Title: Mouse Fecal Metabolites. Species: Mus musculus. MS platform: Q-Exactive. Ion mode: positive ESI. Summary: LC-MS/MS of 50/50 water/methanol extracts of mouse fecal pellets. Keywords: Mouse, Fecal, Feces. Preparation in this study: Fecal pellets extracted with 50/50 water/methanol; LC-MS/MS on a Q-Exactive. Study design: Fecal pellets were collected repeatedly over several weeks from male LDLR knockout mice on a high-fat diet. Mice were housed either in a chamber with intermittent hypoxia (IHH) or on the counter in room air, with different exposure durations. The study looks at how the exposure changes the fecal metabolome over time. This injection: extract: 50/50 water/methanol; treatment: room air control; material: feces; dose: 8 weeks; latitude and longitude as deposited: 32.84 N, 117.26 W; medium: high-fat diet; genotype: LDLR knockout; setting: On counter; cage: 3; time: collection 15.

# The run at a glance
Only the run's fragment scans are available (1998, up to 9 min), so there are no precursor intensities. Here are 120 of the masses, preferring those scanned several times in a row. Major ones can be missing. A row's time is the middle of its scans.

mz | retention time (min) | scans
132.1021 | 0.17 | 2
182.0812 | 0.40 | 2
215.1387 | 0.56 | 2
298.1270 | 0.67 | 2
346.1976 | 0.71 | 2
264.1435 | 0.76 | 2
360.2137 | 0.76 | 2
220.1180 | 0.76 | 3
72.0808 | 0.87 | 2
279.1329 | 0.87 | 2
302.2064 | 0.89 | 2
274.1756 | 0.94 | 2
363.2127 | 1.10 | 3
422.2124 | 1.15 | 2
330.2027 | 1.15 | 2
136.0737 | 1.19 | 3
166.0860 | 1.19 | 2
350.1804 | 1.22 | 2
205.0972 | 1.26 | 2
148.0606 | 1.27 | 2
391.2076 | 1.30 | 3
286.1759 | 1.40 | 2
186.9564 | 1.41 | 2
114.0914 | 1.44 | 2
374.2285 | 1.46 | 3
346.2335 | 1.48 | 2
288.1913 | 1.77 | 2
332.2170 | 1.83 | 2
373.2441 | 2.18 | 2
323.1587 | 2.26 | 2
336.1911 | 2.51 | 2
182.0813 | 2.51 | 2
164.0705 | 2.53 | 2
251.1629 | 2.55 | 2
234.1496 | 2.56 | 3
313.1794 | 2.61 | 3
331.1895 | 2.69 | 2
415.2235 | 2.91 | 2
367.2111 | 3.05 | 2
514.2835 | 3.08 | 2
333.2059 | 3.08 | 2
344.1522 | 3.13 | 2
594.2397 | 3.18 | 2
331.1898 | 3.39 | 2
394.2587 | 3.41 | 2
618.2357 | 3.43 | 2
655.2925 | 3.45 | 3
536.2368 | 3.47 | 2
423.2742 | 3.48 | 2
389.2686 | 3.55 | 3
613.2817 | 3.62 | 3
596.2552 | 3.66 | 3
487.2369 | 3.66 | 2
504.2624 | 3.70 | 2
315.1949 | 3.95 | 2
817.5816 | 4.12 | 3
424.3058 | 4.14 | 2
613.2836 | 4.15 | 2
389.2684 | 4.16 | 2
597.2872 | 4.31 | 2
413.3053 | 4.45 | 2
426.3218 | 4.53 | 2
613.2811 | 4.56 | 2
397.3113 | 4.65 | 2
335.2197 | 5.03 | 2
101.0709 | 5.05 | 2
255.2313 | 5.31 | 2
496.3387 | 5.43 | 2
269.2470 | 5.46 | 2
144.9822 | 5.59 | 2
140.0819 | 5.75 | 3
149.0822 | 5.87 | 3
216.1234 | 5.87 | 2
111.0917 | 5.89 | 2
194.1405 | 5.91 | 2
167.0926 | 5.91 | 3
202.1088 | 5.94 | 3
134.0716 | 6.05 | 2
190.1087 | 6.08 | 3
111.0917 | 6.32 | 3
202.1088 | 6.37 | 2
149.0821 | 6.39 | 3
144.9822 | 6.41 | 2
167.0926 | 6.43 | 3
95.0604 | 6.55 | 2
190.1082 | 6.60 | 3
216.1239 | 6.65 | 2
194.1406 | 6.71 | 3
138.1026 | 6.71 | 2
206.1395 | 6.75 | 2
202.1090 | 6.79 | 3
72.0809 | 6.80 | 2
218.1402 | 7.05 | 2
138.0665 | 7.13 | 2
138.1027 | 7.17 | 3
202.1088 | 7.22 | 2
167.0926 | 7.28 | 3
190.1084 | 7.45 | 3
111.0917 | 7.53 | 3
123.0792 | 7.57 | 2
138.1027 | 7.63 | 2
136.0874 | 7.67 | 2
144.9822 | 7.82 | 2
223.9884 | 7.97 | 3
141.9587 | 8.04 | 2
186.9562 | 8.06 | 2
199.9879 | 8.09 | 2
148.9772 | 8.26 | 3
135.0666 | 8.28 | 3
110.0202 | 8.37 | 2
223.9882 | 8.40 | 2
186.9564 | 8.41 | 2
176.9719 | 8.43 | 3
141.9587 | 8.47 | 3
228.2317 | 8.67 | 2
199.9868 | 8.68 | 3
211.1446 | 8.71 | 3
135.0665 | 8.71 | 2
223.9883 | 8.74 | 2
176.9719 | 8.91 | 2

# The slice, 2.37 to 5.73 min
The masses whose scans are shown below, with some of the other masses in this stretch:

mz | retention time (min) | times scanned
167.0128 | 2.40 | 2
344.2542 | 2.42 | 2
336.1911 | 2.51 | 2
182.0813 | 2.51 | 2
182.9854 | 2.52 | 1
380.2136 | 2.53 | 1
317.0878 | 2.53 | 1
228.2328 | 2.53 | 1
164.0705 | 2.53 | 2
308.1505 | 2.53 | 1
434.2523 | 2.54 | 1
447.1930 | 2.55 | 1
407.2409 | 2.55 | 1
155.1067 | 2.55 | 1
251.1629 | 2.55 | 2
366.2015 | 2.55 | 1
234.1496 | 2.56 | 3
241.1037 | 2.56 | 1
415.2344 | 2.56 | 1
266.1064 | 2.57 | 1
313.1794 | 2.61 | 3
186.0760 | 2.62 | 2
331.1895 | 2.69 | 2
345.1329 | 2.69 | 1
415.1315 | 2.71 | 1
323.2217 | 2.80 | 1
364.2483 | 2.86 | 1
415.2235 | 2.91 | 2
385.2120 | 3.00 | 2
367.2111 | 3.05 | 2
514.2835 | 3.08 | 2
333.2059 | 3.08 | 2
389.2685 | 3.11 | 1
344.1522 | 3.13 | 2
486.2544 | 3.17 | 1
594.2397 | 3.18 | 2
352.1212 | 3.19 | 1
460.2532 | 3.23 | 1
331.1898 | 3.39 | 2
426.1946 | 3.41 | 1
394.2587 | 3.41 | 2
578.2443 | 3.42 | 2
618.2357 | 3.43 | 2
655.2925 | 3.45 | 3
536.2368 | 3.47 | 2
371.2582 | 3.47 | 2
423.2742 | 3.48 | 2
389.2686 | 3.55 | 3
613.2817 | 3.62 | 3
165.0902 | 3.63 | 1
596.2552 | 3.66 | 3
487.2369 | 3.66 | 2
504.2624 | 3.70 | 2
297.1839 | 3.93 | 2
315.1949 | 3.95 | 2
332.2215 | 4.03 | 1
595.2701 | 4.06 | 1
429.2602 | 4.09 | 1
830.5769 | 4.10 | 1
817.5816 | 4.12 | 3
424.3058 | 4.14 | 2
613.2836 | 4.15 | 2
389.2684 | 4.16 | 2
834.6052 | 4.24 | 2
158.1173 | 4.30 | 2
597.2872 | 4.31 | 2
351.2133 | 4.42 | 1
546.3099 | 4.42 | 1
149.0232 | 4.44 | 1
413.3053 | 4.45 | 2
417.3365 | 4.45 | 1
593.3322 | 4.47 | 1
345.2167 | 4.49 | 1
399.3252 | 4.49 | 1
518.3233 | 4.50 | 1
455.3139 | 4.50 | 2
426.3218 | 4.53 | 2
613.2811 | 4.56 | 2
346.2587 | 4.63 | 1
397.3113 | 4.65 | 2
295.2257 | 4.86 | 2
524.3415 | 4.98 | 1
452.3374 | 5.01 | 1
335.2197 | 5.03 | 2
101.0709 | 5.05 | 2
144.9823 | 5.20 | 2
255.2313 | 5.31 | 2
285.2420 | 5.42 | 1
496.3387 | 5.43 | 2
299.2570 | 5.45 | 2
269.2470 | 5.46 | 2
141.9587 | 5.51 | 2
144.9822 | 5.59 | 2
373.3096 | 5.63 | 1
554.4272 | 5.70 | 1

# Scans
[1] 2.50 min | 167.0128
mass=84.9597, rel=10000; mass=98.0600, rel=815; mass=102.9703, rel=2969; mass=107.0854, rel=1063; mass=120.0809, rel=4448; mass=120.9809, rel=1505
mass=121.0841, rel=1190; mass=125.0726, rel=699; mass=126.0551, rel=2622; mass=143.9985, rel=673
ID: Probably not a sample metabolite as such: calcium adduct ion, CaC5H7N2O2+. This scan alone may not settle the call.

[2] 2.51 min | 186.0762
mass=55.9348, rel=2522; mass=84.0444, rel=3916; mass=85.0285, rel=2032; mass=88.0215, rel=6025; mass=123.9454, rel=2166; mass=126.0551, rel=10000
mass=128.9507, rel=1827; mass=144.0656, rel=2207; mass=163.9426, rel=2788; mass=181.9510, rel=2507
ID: Composition C8H12NO4+; not identified further.

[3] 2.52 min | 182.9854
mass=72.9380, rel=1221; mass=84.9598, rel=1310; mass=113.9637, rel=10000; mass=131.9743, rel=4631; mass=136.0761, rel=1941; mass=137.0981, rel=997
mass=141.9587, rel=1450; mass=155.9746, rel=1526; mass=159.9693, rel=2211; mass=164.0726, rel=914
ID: Probably not a sample metabolite as such: iron adduct ion, FeC5H7N2O2+.

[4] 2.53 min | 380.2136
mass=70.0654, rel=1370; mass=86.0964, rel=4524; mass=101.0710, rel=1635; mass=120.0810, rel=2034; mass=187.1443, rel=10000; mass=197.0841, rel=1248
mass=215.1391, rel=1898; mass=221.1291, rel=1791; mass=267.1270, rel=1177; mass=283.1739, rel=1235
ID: Low-mass fragments fit 120.0810 C8H10N+, 101.0710 C4H9N2O+, 86.0964 C5H12N+, 70.0654 C4H8N+.

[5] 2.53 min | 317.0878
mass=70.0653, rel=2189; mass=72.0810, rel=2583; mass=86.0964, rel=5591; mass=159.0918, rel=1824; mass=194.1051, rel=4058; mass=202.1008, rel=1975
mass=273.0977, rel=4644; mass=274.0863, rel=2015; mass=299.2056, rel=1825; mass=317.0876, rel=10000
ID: Best ion formula, uncertain: C14H13N4O5+. This spectrum alone may not be enough to confirm it.

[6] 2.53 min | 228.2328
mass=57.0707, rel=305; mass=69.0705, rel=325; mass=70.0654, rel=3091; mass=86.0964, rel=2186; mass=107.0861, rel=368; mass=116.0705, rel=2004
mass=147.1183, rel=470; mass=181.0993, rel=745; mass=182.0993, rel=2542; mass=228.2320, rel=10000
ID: Best ion formula, uncertain: C14H30NO+.
Peak formulas, by exact mass:
57.0707 C4H9+
69.0705 C5H9+
70.0654 C4H8N+
86.0964 C5H12N+
107.0861 C8H11+
228.2320 C14H30NO+ (precursor)

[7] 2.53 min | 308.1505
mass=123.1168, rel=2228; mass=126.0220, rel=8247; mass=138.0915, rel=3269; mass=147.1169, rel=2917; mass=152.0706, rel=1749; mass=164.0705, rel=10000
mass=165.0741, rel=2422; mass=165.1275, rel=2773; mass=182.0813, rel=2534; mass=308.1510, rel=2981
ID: Likely formula C13H25NO5S ([M+H]+, ion C13H26NO5S+).
Peak formulas, by exact mass:
123.1168 C9H15+
126.0220 C2H8NO3S+
138.0915 C8H12NO+
147.1169 C11H15+
152.0706 C8H10NO2+
164.0705 C9H10NO2+
165.1275 C11H17O+
308.1510 C13H26NO5S+ (precursor)

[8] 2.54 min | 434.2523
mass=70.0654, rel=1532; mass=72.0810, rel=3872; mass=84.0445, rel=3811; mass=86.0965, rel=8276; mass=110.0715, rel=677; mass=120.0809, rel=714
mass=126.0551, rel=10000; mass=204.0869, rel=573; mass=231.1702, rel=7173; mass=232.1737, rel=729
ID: Likely formula C19H35N3O8 ([M+H]+, ion C19H36N3O8+).
Peak formulas, by exact mass:
70.0654 C4H8N+
72.0810 C4H10N+
84.0445 C4H6NO+
86.0965 C5H12N+
110.0715 C5H8N3+
120.0809 C8H10N+
126.0551 C6H8NO2+
204.0869 C8H14NO5+
231.1702 C11H23N2O3+

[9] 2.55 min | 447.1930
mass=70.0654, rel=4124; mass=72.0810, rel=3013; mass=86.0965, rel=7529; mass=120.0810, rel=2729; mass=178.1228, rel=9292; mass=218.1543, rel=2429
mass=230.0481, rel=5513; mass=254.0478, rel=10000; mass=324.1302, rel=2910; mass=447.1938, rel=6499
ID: Low-mass fragments fit 120.0810 C8H10N+, 86.0965 C5H12N+, 72.0810 C4H10N+, 70.0654 C4H8N+.

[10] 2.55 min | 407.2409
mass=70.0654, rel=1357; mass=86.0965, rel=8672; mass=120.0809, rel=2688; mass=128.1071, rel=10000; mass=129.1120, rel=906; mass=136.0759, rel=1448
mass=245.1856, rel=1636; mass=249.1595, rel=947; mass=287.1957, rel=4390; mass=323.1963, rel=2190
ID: Low-mass fragments fit 120.0809 C8H10N+, 86.0965 C5H12N+, 70.0654 C4H8N+.

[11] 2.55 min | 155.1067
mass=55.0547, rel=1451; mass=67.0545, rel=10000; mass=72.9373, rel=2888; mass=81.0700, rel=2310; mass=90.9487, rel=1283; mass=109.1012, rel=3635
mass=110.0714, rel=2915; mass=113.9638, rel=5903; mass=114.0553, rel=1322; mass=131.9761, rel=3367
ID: Losses from the precursor: CH2O2 to 109.1012. Low-mass fragments fit 109.1012 C8H13+, 81.0700 C6H9+, 67.0545 C5H7+, 55.0547 C4H7+.

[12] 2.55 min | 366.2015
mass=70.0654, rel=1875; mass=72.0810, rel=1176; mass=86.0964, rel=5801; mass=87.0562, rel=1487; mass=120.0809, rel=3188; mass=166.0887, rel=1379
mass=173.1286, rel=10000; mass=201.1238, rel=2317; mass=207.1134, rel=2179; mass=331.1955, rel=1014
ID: [M+H]+ of C18H27N3O5; a weak lead is Ser-Ile-Phe, CCC(C)C(NC(=O)C(N)CO)C(=O)NC(Cc1ccccc1)C(=O)O or something close to it. This scan alone may not settle the call.
Peak formulas, by exact mass:
70.0654 C4H8N+
72.0810 C4H10N+
86.0964 C5H12N+
87.0562 C3H7N2O+
120.0809 C8H10N+
173.1286 C8H17N2O2+
201.1238 C9H17N2O3+
207.1134 C11H15N2O2+

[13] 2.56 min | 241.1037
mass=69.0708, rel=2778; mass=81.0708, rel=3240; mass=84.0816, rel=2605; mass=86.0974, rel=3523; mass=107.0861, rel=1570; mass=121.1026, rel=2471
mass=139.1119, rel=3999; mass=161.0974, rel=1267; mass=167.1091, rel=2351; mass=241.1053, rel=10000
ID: Low-mass fragments fit 81.0708 C6H9+, 69.0708 C5H9+.

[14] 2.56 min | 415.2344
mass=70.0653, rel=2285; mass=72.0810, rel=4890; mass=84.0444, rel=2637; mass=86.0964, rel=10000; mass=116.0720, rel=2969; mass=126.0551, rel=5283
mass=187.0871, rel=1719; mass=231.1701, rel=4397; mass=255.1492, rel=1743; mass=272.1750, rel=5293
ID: [M+H]+ of C22H30N4O4; a weak lead is CCC(C)C(NC(=O)C(N)Cc1c[nH]c2ccccc12)C(=O)N1CCCC1C(=O)O or something close to it. Likely class: Carboxylic acids and derivatives.
Peak formulas, by exact mass:
70.0653 C4H8N+
72.0810 C4H10N+
84.0444 C4H6NO+
86.0964 C5H12N+
126.0551 C6H8NO2+
187.0871 C11H11N2O+
231.1701 C11H23N2O3+
255.1492 C16H19N2O+
272.1750 C16H22N3O+
Ranked candidates for C22H30N4O4 [M+H]+:
0.12 CCC(C)C(NC(=O)C(N)Cc1c[nH]c2ccccc12)C(=O)N1CCCC1C(=O)O
0.05 CC(C)CC(NC(=O)C(N)Cc1c[nH]c2ccccc12)C(=O)N1CCCC1C(=O)O
0.83 none of these

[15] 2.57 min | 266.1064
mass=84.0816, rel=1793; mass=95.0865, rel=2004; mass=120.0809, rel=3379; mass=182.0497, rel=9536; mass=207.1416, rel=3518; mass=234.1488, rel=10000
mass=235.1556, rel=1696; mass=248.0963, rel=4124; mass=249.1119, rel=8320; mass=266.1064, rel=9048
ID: Likely formula C11H15N5OS ([M+H]+, ion C11H16N5OS+).
Peak formulas, by exact mass:
84.0816 C5H10N+
95.0865 C7H11+
120.0809 C8H10N+
182.0497 C6H8N5S+ (loss of C5H8O)
248.0963 C11H14N5S+ (loss of H2O)
266.1064 C11H16N5OS+ (precursor)
Ranked candidates for C11H15N5OS [M+H]+:
0.50 CSc1nc(NCC=C(C)CO)c2[nH]cnc2n1
0.50 none of these

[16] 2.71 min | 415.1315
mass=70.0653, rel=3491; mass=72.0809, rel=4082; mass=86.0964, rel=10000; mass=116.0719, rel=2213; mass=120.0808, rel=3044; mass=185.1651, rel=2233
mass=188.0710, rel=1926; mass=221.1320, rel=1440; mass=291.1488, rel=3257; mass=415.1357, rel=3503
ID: Low-mass fragments fit 120.0808 C8H10N+, 86.0964 C5H12N+, 72.0809 C4H10N+, 70.0653 C4H8N+.

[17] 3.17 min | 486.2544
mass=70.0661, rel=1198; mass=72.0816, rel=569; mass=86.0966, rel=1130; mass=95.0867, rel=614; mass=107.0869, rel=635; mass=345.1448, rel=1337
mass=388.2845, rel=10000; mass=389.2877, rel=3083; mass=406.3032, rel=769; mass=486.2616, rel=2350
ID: Low-mass fragments fit 86.0966 C5H12N+, 72.0816 C4H10N+, 70.0661 C4H8N+.

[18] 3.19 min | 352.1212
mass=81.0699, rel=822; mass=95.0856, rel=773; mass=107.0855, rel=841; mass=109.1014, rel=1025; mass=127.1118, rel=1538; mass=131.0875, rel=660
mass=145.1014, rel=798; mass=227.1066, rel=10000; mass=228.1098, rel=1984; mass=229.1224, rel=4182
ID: Low-mass fragments fit 145.1014 C11H13+, 109.1014 C8H13+, 107.0855 C8H11+, 95.0856 C7H11+, 81.0699 C6H9+.

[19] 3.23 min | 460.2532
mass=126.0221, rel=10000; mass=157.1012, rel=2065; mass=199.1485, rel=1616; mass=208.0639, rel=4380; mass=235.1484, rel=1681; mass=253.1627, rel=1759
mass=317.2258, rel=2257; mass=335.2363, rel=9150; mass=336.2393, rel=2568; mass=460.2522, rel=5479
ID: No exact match. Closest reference: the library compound, CC(CCC(=O)NCCS(=O)(=O)O)C1CCC2C3C(O)CC4CC(=O)CCC4(C)C3CC(O)C12C ([M+H-2H2O]+ 478.2622), shifted by -18.0106 (-H2O). Ion formula C26H38NO4S+. Treat the relationship as a lead only.
Peak formulas, by exact mass:
126.0221 C2H8NO3S+
157.1012 C12H13+
199.1485 C15H19+
208.0639 C7H14NO4S+
235.1484 C18H19+
253.1627 C15H25OS+
317.2258 C24H29+
335.2363 C24H31O+
460.2522 C26H38NO4S+ (precursor)

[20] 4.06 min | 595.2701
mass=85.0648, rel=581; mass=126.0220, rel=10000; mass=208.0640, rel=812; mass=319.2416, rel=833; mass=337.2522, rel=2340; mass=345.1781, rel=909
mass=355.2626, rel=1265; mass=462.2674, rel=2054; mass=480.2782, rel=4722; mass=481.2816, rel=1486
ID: Composition C26H47N2O9S2+; not identified further. This ion alone may not settle the call.
Peak formulas, by exact mass:
85.0648 C5H9O+
126.0220 C2H8NO3S+
208.0640 C7H14NO4S+
355.2626 C24H35O2+
462.2674 C22H40NO9+
480.2782 C23H46NO5S2+

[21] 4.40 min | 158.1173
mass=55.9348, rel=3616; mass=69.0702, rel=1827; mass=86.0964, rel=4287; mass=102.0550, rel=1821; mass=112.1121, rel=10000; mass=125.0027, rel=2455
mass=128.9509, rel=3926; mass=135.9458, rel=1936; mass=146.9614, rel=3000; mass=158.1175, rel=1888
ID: Likely formula C8H15NO2 ([M+H]+, ion C8H16NO2+).
Peak formulas, by exact mass:
69.0702 C5H9+ (loss of C3H7NO2)
86.0964 C5H12N+ (loss of C3H4O2)
102.0550 C4H8NO2+ (loss of C4H8)
112.1121 C7H14N+ (loss of CH2O2)
158.1175 C8H16NO2+ (precursor)

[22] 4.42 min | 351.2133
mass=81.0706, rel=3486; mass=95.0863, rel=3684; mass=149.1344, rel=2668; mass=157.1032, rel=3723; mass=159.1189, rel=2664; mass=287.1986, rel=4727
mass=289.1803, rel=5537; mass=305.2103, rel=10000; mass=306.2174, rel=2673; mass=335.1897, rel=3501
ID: Best ion formula, uncertain: C18H32NaO5+. This scan alone may not settle the call.

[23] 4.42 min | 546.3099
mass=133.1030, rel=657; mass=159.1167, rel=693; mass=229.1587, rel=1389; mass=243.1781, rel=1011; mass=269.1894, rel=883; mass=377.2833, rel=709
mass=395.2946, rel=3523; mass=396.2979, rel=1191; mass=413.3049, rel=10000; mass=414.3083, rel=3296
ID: Best ion formula, uncertain: C27H48NO8S+.

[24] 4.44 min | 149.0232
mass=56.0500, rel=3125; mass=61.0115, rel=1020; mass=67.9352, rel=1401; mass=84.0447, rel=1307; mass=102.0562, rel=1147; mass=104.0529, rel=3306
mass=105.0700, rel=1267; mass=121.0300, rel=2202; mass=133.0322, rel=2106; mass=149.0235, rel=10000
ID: Best ion formula, uncertain: C8H5O3+. May be an in-source fragment.

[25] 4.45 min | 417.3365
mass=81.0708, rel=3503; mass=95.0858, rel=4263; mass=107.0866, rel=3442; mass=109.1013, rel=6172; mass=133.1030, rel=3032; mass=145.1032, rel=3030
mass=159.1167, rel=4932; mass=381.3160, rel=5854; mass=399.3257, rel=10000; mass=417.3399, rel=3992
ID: Composition C27H45O3+; not identified further. Likely class: Steroids and steroid derivatives. This scan alone may not settle the call.
Peak formulas, by exact mass:
81.0708 C6H9+
95.0858 C7H11+
109.1013 C8H13+
159.1167 C12H15+
381.3160 C27H41O+ (loss of 2 H2O)
399.3257 C27H43O2+ (loss of H2O)
417.3399 C27H45O3+ (precursor)
Ranked candidates for C27H44O3 [M+H]+:
0.18 Secalciferol, C=C1CCC(O)CC1=CC=C1CCCC2(C)C1CCC2C(C)CCC(O)C(C)(C)O
0.07 C=C1CCC(O)CC1=CC=C1CCCC2(C)C1CCC2C(C)CCCC(C)(O)CO
0.04 Calcitriol, C=C1C(=CC=C2CCCC3(C)C2CCC3C(C)CCCC(C)(C)O)CC(O)CC1O
0.71 none of these

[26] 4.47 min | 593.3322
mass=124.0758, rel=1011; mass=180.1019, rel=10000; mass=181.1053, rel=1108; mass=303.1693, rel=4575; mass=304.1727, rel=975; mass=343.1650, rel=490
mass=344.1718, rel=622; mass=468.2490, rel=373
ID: Tentatively Urobilinogen, CCC1=C(C)C(Cc2[nH]c(Cc3[nH]c(CC4NC(=O)C(C)=C4CC)c(C)c3CCC(=O)O)c(CCC(=O)O)c2C)NC1=O (C33H44N4O6, [M+H]+). Likely class: Tetrapyrroles and derivatives.
Peak formulas, by exact mass:
124.0758 C7H10NO+
180.1019 C10H14NO2+
303.1693 C17H23N2O3+
343.1650 C19H23N2O4+
Ranked candidates for C33H44N4O6 [M+H]+:
0.65 Urobilinogen, CCC1=C(C)C(Cc2[nH]c(Cc3[nH]c(CC4NC(=O)C(C)=C4CC)c(C)c3CCC(=O)O)c(CCC(=O)O)c2C)NC1=O
0.06 CCC1=C(C)C(Cc2[nH]c(Cc3[nH]c(CC4NC(=O)C(CC)=C4C)c(C)c3CCC(=O)O)c(CCC(=O)O)c2C)NC1=O
0.29 none of these

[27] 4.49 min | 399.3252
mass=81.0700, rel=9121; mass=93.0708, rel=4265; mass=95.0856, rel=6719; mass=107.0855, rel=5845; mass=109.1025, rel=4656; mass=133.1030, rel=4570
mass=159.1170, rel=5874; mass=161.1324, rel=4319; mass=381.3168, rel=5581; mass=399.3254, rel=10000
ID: Composition C27H43O2+; not identified further.

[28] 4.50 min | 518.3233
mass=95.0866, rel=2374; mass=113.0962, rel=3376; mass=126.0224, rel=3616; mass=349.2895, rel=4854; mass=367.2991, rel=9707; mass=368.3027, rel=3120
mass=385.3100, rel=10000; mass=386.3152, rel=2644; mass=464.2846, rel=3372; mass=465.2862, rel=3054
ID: Best ion formula, uncertain: C24H50NNaO7P+. This ion alone may not settle the call.
Peak formulas, by exact mass:
113.0962 C7H13O+
367.2991 C19H44O4P+

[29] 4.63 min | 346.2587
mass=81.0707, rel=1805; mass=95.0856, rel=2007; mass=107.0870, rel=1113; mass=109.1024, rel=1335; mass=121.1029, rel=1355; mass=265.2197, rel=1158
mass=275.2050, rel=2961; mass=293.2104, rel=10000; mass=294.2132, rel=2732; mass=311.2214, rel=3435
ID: Likely formula C18H32O5 ([M+NH4]+, ion C18H36NO5+). Likely class: Fatty Acyls.
Peak formulas, by exact mass:
81.0707 C6H9+
95.0856 C7H11+
293.2104 C18H29O3+ (loss of 2 H2O + NH3)
311.2214 C18H31O4+ (loss of H2O + NH3)

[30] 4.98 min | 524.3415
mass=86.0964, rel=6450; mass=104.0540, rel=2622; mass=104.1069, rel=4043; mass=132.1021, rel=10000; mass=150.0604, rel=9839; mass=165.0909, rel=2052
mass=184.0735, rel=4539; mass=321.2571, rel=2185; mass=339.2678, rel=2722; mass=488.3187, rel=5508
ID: Level 2: Met-CDCA | C29H49NO5S | [M+H]+ | CSCCC(NC(=O)CCC(C)C1CCC2C3C(O)CC4CC(O)CCC4(C)C3CCC12C)C(=O)O.
Peak formulas, by exact mass:
86.0964 C5H12N+
104.1069 C5H14NO+
132.1021 C6H14NO2+
165.0909 C10H13O2+
339.2678 C24H35O+
488.3187 C29H46NO3S+ (loss of 2 H2O)

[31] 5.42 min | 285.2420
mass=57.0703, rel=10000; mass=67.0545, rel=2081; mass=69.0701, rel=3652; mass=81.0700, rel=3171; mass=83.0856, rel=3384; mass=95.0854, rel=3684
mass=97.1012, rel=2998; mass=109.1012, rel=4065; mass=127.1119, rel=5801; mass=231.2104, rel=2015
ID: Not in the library, but it fragments like FA 18:2;O offset by -12.0000 = -C. Likely C17H32O3, observed as [M+H]+. The formula is firmer than the structure.
Peak formulas, by exact mass:
57.0703 C4H9+
67.0545 C5H7+
69.0701 C5H9+
81.0700 C6H9+
83.0856 C6H11+
95.0854 C7H11+
97.1012 C7H13+
109.1012 C8H13+
127.1119 C8H15O+
231.2104 C17H27+ (loss of 3 H2O)

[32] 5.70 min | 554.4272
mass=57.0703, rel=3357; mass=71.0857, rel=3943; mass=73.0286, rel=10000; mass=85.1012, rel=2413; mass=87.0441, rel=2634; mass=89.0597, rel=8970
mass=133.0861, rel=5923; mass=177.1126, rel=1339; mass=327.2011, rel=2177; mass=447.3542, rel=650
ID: Likely formula C28H56O9 ([M+NH4]+, ion C28H60NO9+).
Peak formulas, by exact mass:
57.0703 C4H9+
71.0857 C5H11+
73.0286 C3H5O2+
85.1012 C6H13+
87.0441 C4H7O2+
89.0597 C4H9O2+
133.0861 C6H13O3+
177.1126 C8H17O4+
327.2011 C14H31O8+
Ranked candidates for C28H56O9 [M+NH4]+:
0.25 CCCCCCCCCCCCCC(=O)OCCOCCOCCOCCOCCOCCOCCO
0.75 none of these

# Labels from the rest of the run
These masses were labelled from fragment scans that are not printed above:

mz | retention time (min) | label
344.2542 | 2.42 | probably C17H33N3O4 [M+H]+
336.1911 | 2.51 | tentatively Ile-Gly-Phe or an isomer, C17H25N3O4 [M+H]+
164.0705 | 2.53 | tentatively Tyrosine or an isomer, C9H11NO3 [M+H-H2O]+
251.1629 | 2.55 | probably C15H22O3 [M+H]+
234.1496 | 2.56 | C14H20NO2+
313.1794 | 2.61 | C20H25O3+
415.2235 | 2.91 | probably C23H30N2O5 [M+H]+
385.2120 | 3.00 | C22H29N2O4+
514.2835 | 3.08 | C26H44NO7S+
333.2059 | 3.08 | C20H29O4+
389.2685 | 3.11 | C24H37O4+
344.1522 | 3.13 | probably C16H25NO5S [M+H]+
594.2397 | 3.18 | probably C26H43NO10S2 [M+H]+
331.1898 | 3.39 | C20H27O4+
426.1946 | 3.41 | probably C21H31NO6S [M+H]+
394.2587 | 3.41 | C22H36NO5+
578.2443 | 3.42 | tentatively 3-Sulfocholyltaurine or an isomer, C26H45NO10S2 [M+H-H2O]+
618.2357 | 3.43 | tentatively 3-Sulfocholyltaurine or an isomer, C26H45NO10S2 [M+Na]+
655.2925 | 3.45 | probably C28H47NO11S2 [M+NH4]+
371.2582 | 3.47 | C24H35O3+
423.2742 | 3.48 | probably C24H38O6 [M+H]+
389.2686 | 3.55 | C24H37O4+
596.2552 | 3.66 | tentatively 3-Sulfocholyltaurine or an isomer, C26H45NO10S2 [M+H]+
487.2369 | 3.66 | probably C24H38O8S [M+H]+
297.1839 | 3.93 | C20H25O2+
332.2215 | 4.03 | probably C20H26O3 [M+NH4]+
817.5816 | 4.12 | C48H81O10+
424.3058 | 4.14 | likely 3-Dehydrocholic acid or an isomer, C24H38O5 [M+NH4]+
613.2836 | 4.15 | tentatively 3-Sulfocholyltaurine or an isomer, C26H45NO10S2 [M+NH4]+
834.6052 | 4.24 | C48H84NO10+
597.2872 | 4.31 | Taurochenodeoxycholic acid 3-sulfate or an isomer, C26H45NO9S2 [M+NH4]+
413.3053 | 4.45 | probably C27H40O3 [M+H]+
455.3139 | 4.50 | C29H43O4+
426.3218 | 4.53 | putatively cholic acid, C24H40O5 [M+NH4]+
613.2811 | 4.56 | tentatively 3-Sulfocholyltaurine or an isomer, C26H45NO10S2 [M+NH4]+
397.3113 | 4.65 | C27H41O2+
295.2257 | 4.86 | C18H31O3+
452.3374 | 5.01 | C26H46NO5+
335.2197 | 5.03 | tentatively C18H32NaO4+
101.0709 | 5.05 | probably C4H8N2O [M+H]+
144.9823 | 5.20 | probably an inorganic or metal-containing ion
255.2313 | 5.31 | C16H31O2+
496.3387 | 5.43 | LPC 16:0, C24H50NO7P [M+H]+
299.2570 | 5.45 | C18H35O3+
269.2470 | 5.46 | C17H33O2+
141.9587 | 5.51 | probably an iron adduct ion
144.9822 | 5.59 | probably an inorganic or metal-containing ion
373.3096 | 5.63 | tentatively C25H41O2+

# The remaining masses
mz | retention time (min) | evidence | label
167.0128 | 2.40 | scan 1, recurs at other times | probably a calcium adduct ion (perhaps background, or a peak's tail)
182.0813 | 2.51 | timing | probably [M+H]+ of the molecule that gives 164.0705 (tentatively Tyrosine or an isomer)
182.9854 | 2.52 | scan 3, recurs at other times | probably an iron adduct ion (perhaps background, or a peak's tail)
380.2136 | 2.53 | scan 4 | not assigned
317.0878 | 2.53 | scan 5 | tentatively C14H13N4O5+
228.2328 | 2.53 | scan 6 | tentatively C14H30NO+
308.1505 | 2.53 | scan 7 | probably C13H25NO5S [M+H]+
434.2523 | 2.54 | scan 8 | probably C19H35N3O8 [M+H]+
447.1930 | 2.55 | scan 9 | not assigned
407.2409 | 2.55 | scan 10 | not assigned
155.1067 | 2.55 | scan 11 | not assigned
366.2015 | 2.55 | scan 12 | tentatively Ser-Ile-Phe or an isomer, C18H27N3O5 [M+H]+
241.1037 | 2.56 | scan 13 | not assigned
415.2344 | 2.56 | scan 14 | tentatively CCC(C)C(NC(=O)C(N)Cc1c[nH]c2ccccc12)C(=O)N1CCCC1C(=O)O or an isomer, C22H30N4O4 [M+H]+
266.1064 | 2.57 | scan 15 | probably C11H15N5OS [M+H]+
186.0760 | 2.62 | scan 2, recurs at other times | probably C8H12NO4+ (perhaps background, or a peak's tail)
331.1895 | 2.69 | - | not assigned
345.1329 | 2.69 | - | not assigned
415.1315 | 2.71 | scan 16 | not assigned
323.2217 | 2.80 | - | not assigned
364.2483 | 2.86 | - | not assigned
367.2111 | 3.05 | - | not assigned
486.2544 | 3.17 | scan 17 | not assigned
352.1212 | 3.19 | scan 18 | not assigned
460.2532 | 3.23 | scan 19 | C26H38NO4S+
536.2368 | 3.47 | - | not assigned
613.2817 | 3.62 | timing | probably [M+NH4]+ of the molecule that gives 596.2552 (tentatively 3-Sulfocholyltaurine or an isomer)
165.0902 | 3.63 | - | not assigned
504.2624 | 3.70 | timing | probably [M+NH4]+ of the molecule that gives 487.2369 (C24H38O8S)
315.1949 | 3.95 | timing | probably [M+H]+ of the molecule that gives 332.2215 (C20H26O3)
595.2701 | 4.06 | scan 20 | probably C26H47N2O9S2+
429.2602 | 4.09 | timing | probably [M+Na]+ of the molecule that gives 424.3058 (likely 3-Dehydrocholic acid or an isomer)
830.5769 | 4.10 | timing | probably [2M+NH4]+ of the molecule that gives 424.3058 (likely 3-Dehydrocholic acid or an isomer)
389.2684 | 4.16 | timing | probably [M+H-H2O]+ of the molecule that gives 424.3058 (likely 3-Dehydrocholic acid or an isomer)
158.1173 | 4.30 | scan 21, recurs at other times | probably C8H15NO2 [M+H]+ (perhaps background, or a peak's tail)
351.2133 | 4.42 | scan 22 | tentatively C18H32NaO5+
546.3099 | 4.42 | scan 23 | tentatively C27H48NO8S+
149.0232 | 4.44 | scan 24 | tentatively C8H5O3+
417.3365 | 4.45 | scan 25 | probably C27H45O3+
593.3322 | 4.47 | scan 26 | tentatively Urobilinogen, C33H44N4O6 [M+H]+
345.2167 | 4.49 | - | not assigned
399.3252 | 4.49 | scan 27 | probably C27H43O2+
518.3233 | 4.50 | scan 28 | tentatively C24H50NNaO7P+
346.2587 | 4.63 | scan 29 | probably C18H32O5 [M+NH4]+
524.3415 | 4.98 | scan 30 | putatively Met-CDCA, C29H49NO5S [M+H]+
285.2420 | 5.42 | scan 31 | probably C17H32O3 [M+H]+
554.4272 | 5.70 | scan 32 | probably C28H56O9 [M+NH4]+

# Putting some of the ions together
- At 2.53 min, 2 masses probably come from one molecule, tentatively Tyrosine or an isomer (C9H11NO3): 164.0705 [M+H-H2O]+ and 182.0813 [M+H]+.
- At 3.66 min, 2 masses probably come from one molecule, tentatively 3-Sulfocholyltaurine or an isomer (C26H45NO10S2): 596.2552 [M+H]+ and 613.2817 [M+NH4]+.
- At 3.66 min, 2 masses probably come from one molecule, C24H38O8S: 487.2369 [M+H]+ and 504.2624 [M+NH4]+.
- At 4.03 min, 2 masses probably come from one molecule, C20H26O3: 332.2215 [M+NH4]+ and 315.1949 [M+H]+.
- At 4.14 min, 4 masses probably come from one molecule, likely 3-Dehydrocholic acid or an isomer (C24H38O5): 424.3058 [M+NH4]+, 429.2602 [M+Na]+, 389.2684 [M+H-H2O]+ and 830.5769 [2M+NH4]+.